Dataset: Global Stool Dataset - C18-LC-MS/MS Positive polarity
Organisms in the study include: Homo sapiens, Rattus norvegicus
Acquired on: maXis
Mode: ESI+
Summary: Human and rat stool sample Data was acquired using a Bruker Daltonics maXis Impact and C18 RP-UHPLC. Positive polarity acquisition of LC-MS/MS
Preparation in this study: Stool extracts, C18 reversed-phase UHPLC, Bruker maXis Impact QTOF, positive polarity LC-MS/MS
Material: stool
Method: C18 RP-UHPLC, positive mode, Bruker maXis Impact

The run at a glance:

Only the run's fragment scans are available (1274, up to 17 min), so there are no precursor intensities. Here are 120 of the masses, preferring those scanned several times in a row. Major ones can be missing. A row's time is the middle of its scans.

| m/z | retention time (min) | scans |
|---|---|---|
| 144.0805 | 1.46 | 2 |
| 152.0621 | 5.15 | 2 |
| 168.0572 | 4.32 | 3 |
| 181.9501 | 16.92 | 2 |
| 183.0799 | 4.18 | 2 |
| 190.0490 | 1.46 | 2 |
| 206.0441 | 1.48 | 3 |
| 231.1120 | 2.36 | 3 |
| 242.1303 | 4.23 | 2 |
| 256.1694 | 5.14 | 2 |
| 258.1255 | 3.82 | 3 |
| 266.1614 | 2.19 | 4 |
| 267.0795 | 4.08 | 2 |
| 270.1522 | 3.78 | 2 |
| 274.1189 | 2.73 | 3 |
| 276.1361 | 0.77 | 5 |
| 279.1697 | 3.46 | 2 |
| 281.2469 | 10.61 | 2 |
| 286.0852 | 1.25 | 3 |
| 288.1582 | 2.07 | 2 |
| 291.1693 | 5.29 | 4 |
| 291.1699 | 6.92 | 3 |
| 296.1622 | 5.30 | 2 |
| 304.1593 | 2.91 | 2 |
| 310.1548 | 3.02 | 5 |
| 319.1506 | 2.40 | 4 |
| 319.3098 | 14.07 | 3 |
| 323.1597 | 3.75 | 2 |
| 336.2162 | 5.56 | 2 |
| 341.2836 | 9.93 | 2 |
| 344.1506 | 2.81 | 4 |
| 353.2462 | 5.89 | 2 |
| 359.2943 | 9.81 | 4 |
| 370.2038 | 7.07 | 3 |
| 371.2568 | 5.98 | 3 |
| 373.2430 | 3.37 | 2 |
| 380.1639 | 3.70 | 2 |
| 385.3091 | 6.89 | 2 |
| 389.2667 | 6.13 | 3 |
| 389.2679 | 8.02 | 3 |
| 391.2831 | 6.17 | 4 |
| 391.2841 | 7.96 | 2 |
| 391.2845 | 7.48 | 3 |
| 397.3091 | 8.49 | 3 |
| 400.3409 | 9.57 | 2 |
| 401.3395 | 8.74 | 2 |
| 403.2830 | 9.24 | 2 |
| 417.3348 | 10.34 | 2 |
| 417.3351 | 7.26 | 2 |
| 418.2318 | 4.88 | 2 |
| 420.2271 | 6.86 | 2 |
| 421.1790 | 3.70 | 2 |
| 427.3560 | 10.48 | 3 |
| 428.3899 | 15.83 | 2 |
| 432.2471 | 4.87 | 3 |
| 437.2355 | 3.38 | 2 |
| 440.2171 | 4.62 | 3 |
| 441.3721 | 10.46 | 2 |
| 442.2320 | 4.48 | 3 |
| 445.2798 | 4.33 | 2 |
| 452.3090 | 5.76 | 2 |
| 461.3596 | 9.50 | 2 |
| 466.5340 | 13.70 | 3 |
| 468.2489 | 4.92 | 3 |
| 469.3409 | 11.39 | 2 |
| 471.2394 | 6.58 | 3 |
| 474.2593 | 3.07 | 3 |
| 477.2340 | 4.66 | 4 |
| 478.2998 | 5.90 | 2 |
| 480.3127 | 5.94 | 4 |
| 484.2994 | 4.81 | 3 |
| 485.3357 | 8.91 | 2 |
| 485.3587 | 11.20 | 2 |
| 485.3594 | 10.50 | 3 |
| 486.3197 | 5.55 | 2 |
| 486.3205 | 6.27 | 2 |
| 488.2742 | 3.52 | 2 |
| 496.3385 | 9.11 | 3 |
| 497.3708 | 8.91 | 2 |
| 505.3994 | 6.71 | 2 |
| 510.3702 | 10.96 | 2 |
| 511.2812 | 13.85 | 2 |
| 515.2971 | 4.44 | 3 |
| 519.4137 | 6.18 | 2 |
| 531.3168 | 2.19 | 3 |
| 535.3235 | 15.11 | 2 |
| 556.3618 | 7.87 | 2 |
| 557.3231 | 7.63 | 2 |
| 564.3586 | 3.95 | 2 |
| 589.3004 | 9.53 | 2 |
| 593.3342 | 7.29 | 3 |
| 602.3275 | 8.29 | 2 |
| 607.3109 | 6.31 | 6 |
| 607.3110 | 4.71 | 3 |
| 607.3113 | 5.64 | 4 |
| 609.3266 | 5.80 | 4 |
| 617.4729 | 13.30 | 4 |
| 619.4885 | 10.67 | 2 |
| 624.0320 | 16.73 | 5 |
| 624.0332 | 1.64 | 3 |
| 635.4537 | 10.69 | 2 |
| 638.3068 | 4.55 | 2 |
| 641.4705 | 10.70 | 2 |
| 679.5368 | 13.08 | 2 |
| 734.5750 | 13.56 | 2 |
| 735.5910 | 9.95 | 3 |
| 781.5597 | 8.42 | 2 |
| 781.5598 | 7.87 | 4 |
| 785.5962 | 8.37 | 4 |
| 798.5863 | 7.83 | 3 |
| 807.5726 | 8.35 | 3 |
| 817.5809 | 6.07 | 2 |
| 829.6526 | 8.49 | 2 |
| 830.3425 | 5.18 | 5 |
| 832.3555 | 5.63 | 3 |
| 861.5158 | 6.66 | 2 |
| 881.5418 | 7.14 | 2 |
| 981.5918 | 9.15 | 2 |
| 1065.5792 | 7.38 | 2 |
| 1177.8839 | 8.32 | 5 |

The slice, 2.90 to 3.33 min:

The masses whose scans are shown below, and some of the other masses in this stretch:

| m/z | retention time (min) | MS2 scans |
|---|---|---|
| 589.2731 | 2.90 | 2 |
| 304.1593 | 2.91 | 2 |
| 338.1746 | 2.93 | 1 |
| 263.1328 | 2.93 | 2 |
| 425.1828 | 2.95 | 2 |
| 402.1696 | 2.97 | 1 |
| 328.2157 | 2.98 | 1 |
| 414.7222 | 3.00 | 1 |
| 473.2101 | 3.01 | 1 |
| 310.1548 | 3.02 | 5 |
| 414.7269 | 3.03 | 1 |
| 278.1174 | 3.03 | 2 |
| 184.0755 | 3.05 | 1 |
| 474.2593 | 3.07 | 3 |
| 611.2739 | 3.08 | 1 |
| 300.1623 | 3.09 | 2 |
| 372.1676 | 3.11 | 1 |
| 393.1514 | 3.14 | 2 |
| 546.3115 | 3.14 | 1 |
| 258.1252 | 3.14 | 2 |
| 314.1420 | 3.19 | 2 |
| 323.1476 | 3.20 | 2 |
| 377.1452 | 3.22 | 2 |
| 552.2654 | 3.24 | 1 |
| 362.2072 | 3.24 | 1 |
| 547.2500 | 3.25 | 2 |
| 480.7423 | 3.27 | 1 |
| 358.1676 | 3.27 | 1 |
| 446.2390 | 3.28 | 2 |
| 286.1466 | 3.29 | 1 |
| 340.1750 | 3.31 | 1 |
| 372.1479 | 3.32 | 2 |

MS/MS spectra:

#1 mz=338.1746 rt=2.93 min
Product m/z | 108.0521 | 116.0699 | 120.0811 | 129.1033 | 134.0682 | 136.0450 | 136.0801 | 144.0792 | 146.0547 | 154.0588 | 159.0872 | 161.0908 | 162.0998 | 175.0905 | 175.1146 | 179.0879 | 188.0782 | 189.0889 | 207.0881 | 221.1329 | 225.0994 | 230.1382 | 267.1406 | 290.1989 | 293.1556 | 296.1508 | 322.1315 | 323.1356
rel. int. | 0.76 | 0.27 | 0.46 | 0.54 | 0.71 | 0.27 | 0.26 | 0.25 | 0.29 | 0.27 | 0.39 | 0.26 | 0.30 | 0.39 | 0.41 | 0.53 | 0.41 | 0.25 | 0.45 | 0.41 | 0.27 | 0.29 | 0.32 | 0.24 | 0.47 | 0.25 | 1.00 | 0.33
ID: Low-mass fragments fit 161.0908 C6H13N2O3+, 120.0811 C8H10N+, 116.0699 C5H10NO2+. No confident formula. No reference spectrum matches.

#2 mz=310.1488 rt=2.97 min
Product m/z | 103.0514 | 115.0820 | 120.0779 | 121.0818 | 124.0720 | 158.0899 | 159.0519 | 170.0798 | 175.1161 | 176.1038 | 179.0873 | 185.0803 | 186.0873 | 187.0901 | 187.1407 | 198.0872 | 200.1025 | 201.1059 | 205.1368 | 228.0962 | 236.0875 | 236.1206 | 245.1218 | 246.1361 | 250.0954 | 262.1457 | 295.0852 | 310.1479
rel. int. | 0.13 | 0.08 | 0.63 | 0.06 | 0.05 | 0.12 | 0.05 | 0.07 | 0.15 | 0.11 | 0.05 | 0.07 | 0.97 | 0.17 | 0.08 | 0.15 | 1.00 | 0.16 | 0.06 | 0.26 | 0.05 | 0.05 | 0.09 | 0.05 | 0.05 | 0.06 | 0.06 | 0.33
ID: Formula candidates: C12H24NO8+ 0.32. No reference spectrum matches.

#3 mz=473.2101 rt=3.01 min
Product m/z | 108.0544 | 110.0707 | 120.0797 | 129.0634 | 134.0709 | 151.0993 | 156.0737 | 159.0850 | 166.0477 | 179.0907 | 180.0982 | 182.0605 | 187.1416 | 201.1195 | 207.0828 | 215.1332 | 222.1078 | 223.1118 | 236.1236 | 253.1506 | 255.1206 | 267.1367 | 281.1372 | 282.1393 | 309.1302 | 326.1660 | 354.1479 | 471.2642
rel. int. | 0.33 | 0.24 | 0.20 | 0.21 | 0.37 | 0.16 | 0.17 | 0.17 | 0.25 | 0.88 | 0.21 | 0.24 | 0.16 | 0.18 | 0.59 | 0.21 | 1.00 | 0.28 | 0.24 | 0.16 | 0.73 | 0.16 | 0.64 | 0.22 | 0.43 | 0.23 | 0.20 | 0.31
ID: Low-mass fragments fit 120.0797 C8H10N+, 108.0544 C5H6N3+. No confident formula. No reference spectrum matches.

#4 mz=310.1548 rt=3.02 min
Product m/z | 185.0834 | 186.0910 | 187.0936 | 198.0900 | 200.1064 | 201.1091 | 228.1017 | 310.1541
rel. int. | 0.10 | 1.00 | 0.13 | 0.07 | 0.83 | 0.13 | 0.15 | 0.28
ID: Assigned ions: 228.1017 C14H14NO2+, 200.1064 C13H14NO+, 198.0900 C13H12NO+, 186.0910 C12H12NO+. Ion C18H20N3O2+, likely [M+H]+ of C18H19N3O2; structure open. Class: Indoles and derivatives.
Ranked candidates for C18H19N3O2 [M+H]+: 0.27 Cc1nccn1CC1CCc2c(c3cccc(O)c3n2C)C1=O; 0.13 Cc1nccn1CC1CCc2c(c3ccc(O)cc3n2C)C1=O; 0.10 Cc1nccn1CC1CCc2c(c3cc(O)ccc3n2C)C1=O; 0.50 something else

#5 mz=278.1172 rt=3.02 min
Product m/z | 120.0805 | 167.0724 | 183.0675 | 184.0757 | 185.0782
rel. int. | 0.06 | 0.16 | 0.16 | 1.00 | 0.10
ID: Assigned product ions: 184.0757 C12H10NO+, 120.0805 C8H10N+. Formula C18H15NO2 ([M+H]+), rings plus double bonds: 12. No structure assigned.

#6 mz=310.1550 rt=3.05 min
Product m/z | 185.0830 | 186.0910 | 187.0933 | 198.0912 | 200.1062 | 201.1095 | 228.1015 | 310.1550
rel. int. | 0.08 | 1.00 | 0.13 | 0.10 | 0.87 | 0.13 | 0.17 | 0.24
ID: Assigned ions: 228.1015 C14H14NO2+, 200.1062 C13H14NO+, 198.0912 C13H12NO+, 186.0910 C12H12NO+. Ion C18H20N3O2+, likely [M+H]+ of C18H19N3O2; structure open.
Ranked candidates for C18H19N3O2 [M+H]+: 0.27 Cc1nccn1CC1CCc2c(c3cccc(O)c3n2C)C1=O; 0.13 Cc1nccn1CC1CCc2c(c3ccc(O)cc3n2C)C1=O; 0.10 Cc1nccn1CC1CCc2c(c3cc(O)ccc3n2C)C1=O; 0.50 something else

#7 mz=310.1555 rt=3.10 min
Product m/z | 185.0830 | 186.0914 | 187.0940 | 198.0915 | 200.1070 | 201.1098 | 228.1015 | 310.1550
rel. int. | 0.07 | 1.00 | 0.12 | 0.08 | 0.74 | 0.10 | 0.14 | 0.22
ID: Fragment formulas: 200.1070 C13H14NO+, 186.0914 C12H12NO+. Ion C18H20N3O2+, likely [M+H]+ of C18H19N3O2; structure open. Class: Indoles and derivatives.
Ranked candidates for C18H19N3O2 [M+H]+: 0.27 Cc1nccn1CC1CCc2c(c3cccc(O)c3n2C)C1=O; 0.13 Cc1nccn1CC1CCc2c(c3ccc(O)cc3n2C)C1=O; 0.10 Cc1nccn1CC1CCc2c(c3cc(O)ccc3n2C)C1=O; 0.50 something else

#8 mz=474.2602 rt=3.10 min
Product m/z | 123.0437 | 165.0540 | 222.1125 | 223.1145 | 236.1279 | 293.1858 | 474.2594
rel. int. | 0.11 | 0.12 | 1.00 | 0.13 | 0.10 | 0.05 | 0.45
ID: Assigned ions: 222.1125 C12H16NO3+, 165.0540 C9H9O3+, 123.0437 C7H7O2+. Likely Di-dihydrocaffeoyl spermidine, O=C(CCc1ccc(O)c(O)c1)NCCCCNCCCNC(=O)CCc1ccc(O)c(O)c1 (C25H35N3O6, [M+H]+). Class: Phenols.
Ranked candidates for C25H35N3O6 [M+H]+: 0.81 Di-dihydrocaffeoyl spermidine, O=C(CCc1ccc(O)c(O)c1)NCCCCNCCCNC(=O)CCc1ccc(O)c(O)c1; 0.06 NCCCCN(CCCNC(=O)CCc1ccc(O)c(O)c1)C(=O)CCc1ccc(O)c(O)c1; 0.03 NCCCNCCCCN(C(=O)CCc1ccc(O)c(O)c1)C(=O)CCc1ccc(O)c(O)c1; 0.03 NCCCN(CCCCNC(=O)CCc1ccc(O)c(O)c1)C(=O)CCc1ccc(O)c(O)c1; 0.07 something else

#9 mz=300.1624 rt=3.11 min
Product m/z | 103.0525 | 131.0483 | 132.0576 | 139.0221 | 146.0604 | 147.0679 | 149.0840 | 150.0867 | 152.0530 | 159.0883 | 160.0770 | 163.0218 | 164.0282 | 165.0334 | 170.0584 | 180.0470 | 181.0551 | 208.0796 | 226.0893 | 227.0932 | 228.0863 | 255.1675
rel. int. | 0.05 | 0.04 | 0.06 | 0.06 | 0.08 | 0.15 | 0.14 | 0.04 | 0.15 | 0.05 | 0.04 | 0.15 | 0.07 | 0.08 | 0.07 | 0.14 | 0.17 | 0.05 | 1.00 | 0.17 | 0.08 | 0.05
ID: Formula candidates: C15H26NO3S+ 0.25. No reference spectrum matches.

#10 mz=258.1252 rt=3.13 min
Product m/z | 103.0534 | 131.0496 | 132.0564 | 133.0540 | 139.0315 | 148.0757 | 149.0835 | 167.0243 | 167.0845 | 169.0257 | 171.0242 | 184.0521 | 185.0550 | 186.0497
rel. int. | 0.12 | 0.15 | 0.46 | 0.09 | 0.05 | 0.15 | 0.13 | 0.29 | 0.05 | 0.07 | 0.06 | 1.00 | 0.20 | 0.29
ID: Ion C13H21ClNO2+, likely [M+H]+ of C13H20ClNO2; structure open. Class: Benzene and substituted derivatives.
Ranked candidates for C13H20ClNO2 [M+H]+: 0.18 CC(NC(C)(C)C)C(O)c1ccc(O)c(Cl)c1; 0.82 something else

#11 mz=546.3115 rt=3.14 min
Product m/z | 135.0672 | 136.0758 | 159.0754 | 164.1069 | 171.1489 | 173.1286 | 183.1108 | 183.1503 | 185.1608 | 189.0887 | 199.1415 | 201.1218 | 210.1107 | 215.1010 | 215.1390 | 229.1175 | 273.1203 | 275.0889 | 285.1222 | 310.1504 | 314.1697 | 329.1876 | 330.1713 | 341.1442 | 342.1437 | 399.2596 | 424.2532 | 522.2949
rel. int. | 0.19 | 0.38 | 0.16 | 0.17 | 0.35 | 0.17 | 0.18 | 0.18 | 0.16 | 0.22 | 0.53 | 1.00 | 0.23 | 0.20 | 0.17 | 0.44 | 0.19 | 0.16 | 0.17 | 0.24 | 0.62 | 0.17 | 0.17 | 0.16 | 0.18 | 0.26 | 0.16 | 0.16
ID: Low-mass fragments fit 171.1489 C9H19N2O+, 164.1069 C10H14NO+, 159.0754 C6H11N2O3+, 136.0758 C8H10NO+. No confident formula. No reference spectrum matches.

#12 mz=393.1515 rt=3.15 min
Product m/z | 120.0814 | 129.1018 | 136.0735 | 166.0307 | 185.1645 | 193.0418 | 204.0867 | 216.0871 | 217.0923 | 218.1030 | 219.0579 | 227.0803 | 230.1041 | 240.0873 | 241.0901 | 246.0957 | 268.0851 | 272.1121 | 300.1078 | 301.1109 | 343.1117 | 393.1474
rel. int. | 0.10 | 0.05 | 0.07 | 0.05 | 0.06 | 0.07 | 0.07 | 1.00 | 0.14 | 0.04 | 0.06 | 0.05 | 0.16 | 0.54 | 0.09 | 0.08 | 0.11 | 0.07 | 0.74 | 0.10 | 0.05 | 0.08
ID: Assigned product ions: 300.1078 C14H14N5O3+, 246.0957 C10H16NO6+, 240.0873 C12H10N5O+, 227.0803 C13H11N2O2+. [M+H]+ of C16H20N6O6; best candidate, uncertain: COC(=O)NC(C(=O)OC)C(O)Cc1c(C)nc2n(C)c3nc[nH]c3c(=O)n12.
Ranked candidates for C16H20N6O6 [M+H]+: 0.63 COC(=O)NC(C(=O)OC)C(O)Cc1c(C)nc2n(C)c3nc[nH]c3c(=O)n12; 0.03 COC(=O)NC(CC(O)c1c(C)nc2n(C)c3nc[nH]c3c(=O)n12)C(=O)OC (in silico); 0.34 something else

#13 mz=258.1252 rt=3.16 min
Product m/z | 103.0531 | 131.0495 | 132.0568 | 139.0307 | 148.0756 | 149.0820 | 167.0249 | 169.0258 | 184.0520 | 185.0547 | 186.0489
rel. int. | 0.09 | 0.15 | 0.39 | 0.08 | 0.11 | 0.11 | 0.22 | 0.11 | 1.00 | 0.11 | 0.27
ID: Peaks explained: 184.0520 C9H11ClNO+, 132.0568 C6H11ClN+, 131.0495 C9H7O+. Ion C13H21ClNO2+, likely [M+H]+ of C13H20ClNO2; structure open. Class: Benzene and substituted derivatives.
Ranked candidates for C13H20ClNO2 [M+H]+: 0.18 CC(NC(C)(C)C)C(O)c1ccc(O)c(Cl)c1; 0.82 something else

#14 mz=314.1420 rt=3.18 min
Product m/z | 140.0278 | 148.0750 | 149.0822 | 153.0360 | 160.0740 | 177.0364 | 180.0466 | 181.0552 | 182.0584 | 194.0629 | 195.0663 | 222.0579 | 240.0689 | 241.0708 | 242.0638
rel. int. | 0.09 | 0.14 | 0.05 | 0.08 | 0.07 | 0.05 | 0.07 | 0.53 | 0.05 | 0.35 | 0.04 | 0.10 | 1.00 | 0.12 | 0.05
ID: Peaks explained: 240.0689 C11H14NO3S+, 194.0629 C10H12NOS+, 153.0360 C8H9OS+, 148.0750 C9H10NO+. Ion C15H24NO4S+, likely [M+H]+ of C15H23NO4S; structure open.

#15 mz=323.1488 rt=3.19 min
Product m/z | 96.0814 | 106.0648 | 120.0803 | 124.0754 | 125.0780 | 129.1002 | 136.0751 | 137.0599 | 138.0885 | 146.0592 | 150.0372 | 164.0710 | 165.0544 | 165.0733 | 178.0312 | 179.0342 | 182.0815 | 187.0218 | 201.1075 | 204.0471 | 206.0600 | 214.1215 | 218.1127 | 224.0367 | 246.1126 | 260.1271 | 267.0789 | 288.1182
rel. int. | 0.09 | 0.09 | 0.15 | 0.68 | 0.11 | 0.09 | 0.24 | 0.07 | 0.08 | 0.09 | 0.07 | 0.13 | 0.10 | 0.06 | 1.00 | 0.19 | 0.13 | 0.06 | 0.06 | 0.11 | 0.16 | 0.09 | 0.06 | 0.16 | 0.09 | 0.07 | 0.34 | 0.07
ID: Low-mass fragments fit 137.0599 C8H9O2+, 124.0754 C7H10NO+, 120.0803 C8H10N+, 106.0648 C7H8N+, 96.0814 C6H10N+. No confident formula. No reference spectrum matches.

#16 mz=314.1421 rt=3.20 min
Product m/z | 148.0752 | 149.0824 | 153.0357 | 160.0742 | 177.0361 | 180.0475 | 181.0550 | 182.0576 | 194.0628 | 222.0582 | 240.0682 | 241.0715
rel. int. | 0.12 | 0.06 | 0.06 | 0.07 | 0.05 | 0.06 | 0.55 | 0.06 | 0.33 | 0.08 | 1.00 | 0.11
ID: Fragments: 240.0682 C11H14NO3S+, 194.0628 C10H12NOS+, 160.0742 C10H10NO+, 148.0752 C9H10NO+. Ion C15H24NO4S+, likely [M+H]+ of C15H23NO4S; structure open.

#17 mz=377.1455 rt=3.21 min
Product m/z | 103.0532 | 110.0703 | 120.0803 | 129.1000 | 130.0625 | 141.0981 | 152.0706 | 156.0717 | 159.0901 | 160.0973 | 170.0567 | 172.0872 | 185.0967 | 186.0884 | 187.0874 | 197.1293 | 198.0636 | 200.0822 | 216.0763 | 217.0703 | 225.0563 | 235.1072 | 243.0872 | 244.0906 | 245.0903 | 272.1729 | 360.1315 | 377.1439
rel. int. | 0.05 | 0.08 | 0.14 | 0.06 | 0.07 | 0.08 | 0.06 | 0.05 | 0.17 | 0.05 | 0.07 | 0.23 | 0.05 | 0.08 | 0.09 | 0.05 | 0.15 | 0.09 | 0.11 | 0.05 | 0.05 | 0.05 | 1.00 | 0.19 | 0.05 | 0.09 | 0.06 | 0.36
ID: Fragment formulas: 243.0872 C12H11N4O2+, 216.0763 C11H10N3O2+, 159.0901 C10H11N2+, 120.0803 C8H10N+. [M+H]+ of C17H20N4O6; best candidate, uncertain: Riboflavin, Cc1cc2nc3c(=O)[nH]c(=O)nc-3n(CC(O)C(O)C(O)CO)c2cc1C.
Ranked candidates for C17H20N4O6 [M+H]+: 0.69 Riboflavin, Cc1cc2nc3c(=O)[nH]c(=O)nc-3n(CC(O)C(O)C(O)CO)c2cc1C; 0.09 Cc1cc2nc(-c3nnco3)c(=O)n(CC(O)C(O)C(O)CO)c2cc1C; 0.05 Cc1cc2nc3[nH]c(=O)n(CC(O)C(O)C(O)CO)c(=O)c3nc2cc1C; 0.05 Cc1cccc2c1nc1c(=O)n(C)c(=O)nc-1n2CC(O)C(O)C(O)CO; 0.12 something else

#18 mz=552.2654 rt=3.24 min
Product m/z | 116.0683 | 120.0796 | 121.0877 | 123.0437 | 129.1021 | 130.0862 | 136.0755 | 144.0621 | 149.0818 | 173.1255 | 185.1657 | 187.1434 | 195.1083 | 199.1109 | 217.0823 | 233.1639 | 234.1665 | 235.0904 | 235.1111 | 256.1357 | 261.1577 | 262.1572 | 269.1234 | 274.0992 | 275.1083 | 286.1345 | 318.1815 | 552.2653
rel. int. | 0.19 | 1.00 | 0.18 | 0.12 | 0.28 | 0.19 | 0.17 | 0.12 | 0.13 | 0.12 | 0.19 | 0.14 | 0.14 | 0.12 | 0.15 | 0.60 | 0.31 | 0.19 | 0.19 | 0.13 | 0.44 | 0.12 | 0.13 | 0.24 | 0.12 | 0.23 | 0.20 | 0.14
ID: Ion C25H38N5O9+, likely [M+H]+ of C25H37N5O9; structure open. A better scan would help confirm this.

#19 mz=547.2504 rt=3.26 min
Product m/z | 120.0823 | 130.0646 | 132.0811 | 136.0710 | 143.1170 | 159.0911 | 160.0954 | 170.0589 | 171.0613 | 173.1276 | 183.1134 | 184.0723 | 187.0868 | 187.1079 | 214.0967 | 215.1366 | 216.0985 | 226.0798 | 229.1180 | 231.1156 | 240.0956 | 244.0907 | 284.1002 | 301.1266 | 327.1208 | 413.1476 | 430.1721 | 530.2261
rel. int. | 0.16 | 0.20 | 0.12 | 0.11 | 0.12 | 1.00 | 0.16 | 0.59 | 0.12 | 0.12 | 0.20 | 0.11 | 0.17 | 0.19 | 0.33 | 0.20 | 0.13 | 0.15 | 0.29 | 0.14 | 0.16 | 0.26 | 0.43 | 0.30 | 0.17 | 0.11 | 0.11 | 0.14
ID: Tentative composition C25H35N6O8+. A better scan would help confirm this.

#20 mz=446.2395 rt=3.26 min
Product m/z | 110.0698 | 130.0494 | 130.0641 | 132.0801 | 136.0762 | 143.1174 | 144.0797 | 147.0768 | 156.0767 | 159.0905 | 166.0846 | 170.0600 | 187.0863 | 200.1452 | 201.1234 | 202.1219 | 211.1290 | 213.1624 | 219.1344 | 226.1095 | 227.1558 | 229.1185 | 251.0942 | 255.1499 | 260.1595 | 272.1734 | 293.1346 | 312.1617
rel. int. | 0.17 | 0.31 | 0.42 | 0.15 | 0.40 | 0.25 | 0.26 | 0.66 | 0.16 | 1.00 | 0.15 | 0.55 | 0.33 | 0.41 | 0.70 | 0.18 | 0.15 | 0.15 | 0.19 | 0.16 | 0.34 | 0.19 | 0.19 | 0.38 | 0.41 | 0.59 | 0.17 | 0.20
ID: Tentative composition C22H32N5O5+.
Ranked candidates for C22H31N5O5 [M+H]+: 0.15 CC(C)CC(NC(=O)C(N)Cc1c[nH]c2ccccc12)C(=O)NC(CCC(N)=O)C(=O)O; 0.07 CCC(C)C(NC(=O)C(N)Cc1c[nH]c2ccccc12)C(=O)NC(CCC(N)=O)C(=O)O; 0.78 something else

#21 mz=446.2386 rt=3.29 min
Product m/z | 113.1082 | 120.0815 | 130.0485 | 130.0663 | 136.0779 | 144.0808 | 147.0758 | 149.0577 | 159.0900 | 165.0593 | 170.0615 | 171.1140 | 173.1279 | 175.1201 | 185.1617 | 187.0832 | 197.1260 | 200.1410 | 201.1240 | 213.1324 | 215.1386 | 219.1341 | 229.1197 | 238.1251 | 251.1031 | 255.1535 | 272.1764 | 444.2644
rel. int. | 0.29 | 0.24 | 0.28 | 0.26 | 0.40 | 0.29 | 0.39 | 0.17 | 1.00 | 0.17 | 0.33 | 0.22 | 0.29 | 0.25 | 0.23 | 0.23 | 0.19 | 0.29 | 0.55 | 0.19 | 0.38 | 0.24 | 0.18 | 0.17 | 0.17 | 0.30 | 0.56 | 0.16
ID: Low-mass fragments fit 147.0758 C5H11N2O3+, 144.0808 C10H10N+. No confident formula. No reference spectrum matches.

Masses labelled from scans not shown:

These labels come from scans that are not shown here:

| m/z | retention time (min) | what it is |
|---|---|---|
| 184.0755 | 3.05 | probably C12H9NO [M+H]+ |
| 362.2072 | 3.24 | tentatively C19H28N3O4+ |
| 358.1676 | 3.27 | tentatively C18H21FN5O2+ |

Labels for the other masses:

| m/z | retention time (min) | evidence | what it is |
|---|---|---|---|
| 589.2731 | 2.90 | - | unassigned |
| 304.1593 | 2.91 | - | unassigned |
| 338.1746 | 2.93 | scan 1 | unassigned |
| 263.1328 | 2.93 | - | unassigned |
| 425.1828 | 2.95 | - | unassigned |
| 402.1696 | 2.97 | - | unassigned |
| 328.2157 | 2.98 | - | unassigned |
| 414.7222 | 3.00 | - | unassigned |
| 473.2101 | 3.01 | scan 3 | unassigned |
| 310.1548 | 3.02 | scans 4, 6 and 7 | probably C18H19N3O2 [M+H]+ |
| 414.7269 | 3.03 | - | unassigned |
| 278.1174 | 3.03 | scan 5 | probably C18H15NO2 [M+H]+ |
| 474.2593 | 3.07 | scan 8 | likely Di-dihydrocaffeoyl spermidine, C25H35N3O6 [M+H]+ |
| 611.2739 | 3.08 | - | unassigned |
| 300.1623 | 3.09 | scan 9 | unassigned |
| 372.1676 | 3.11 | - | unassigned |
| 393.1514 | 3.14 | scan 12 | tentatively COC(=O)NC(C(=O)OC)C(O)Cc1c(C)nc2n(C)c3nc[nH]c3c(=O)n12, C16H20N6O6 [M+H]+ |
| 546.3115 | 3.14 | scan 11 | unassigned |
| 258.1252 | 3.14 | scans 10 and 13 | probably C13H20ClNO2 [M+H]+ |
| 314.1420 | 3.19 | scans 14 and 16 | probably C15H23NO4S [M+H]+ |
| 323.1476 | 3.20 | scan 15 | unassigned |
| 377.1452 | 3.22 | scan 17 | tentatively Riboflavin, C17H20N4O6 [M+H]+ |
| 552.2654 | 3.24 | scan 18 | probably C25H37N5O9 [M+H]+ |
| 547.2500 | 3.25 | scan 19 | tentatively C25H35N6O8+ |
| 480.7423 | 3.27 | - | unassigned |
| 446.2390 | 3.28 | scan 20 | tentatively C22H32N5O5+ |
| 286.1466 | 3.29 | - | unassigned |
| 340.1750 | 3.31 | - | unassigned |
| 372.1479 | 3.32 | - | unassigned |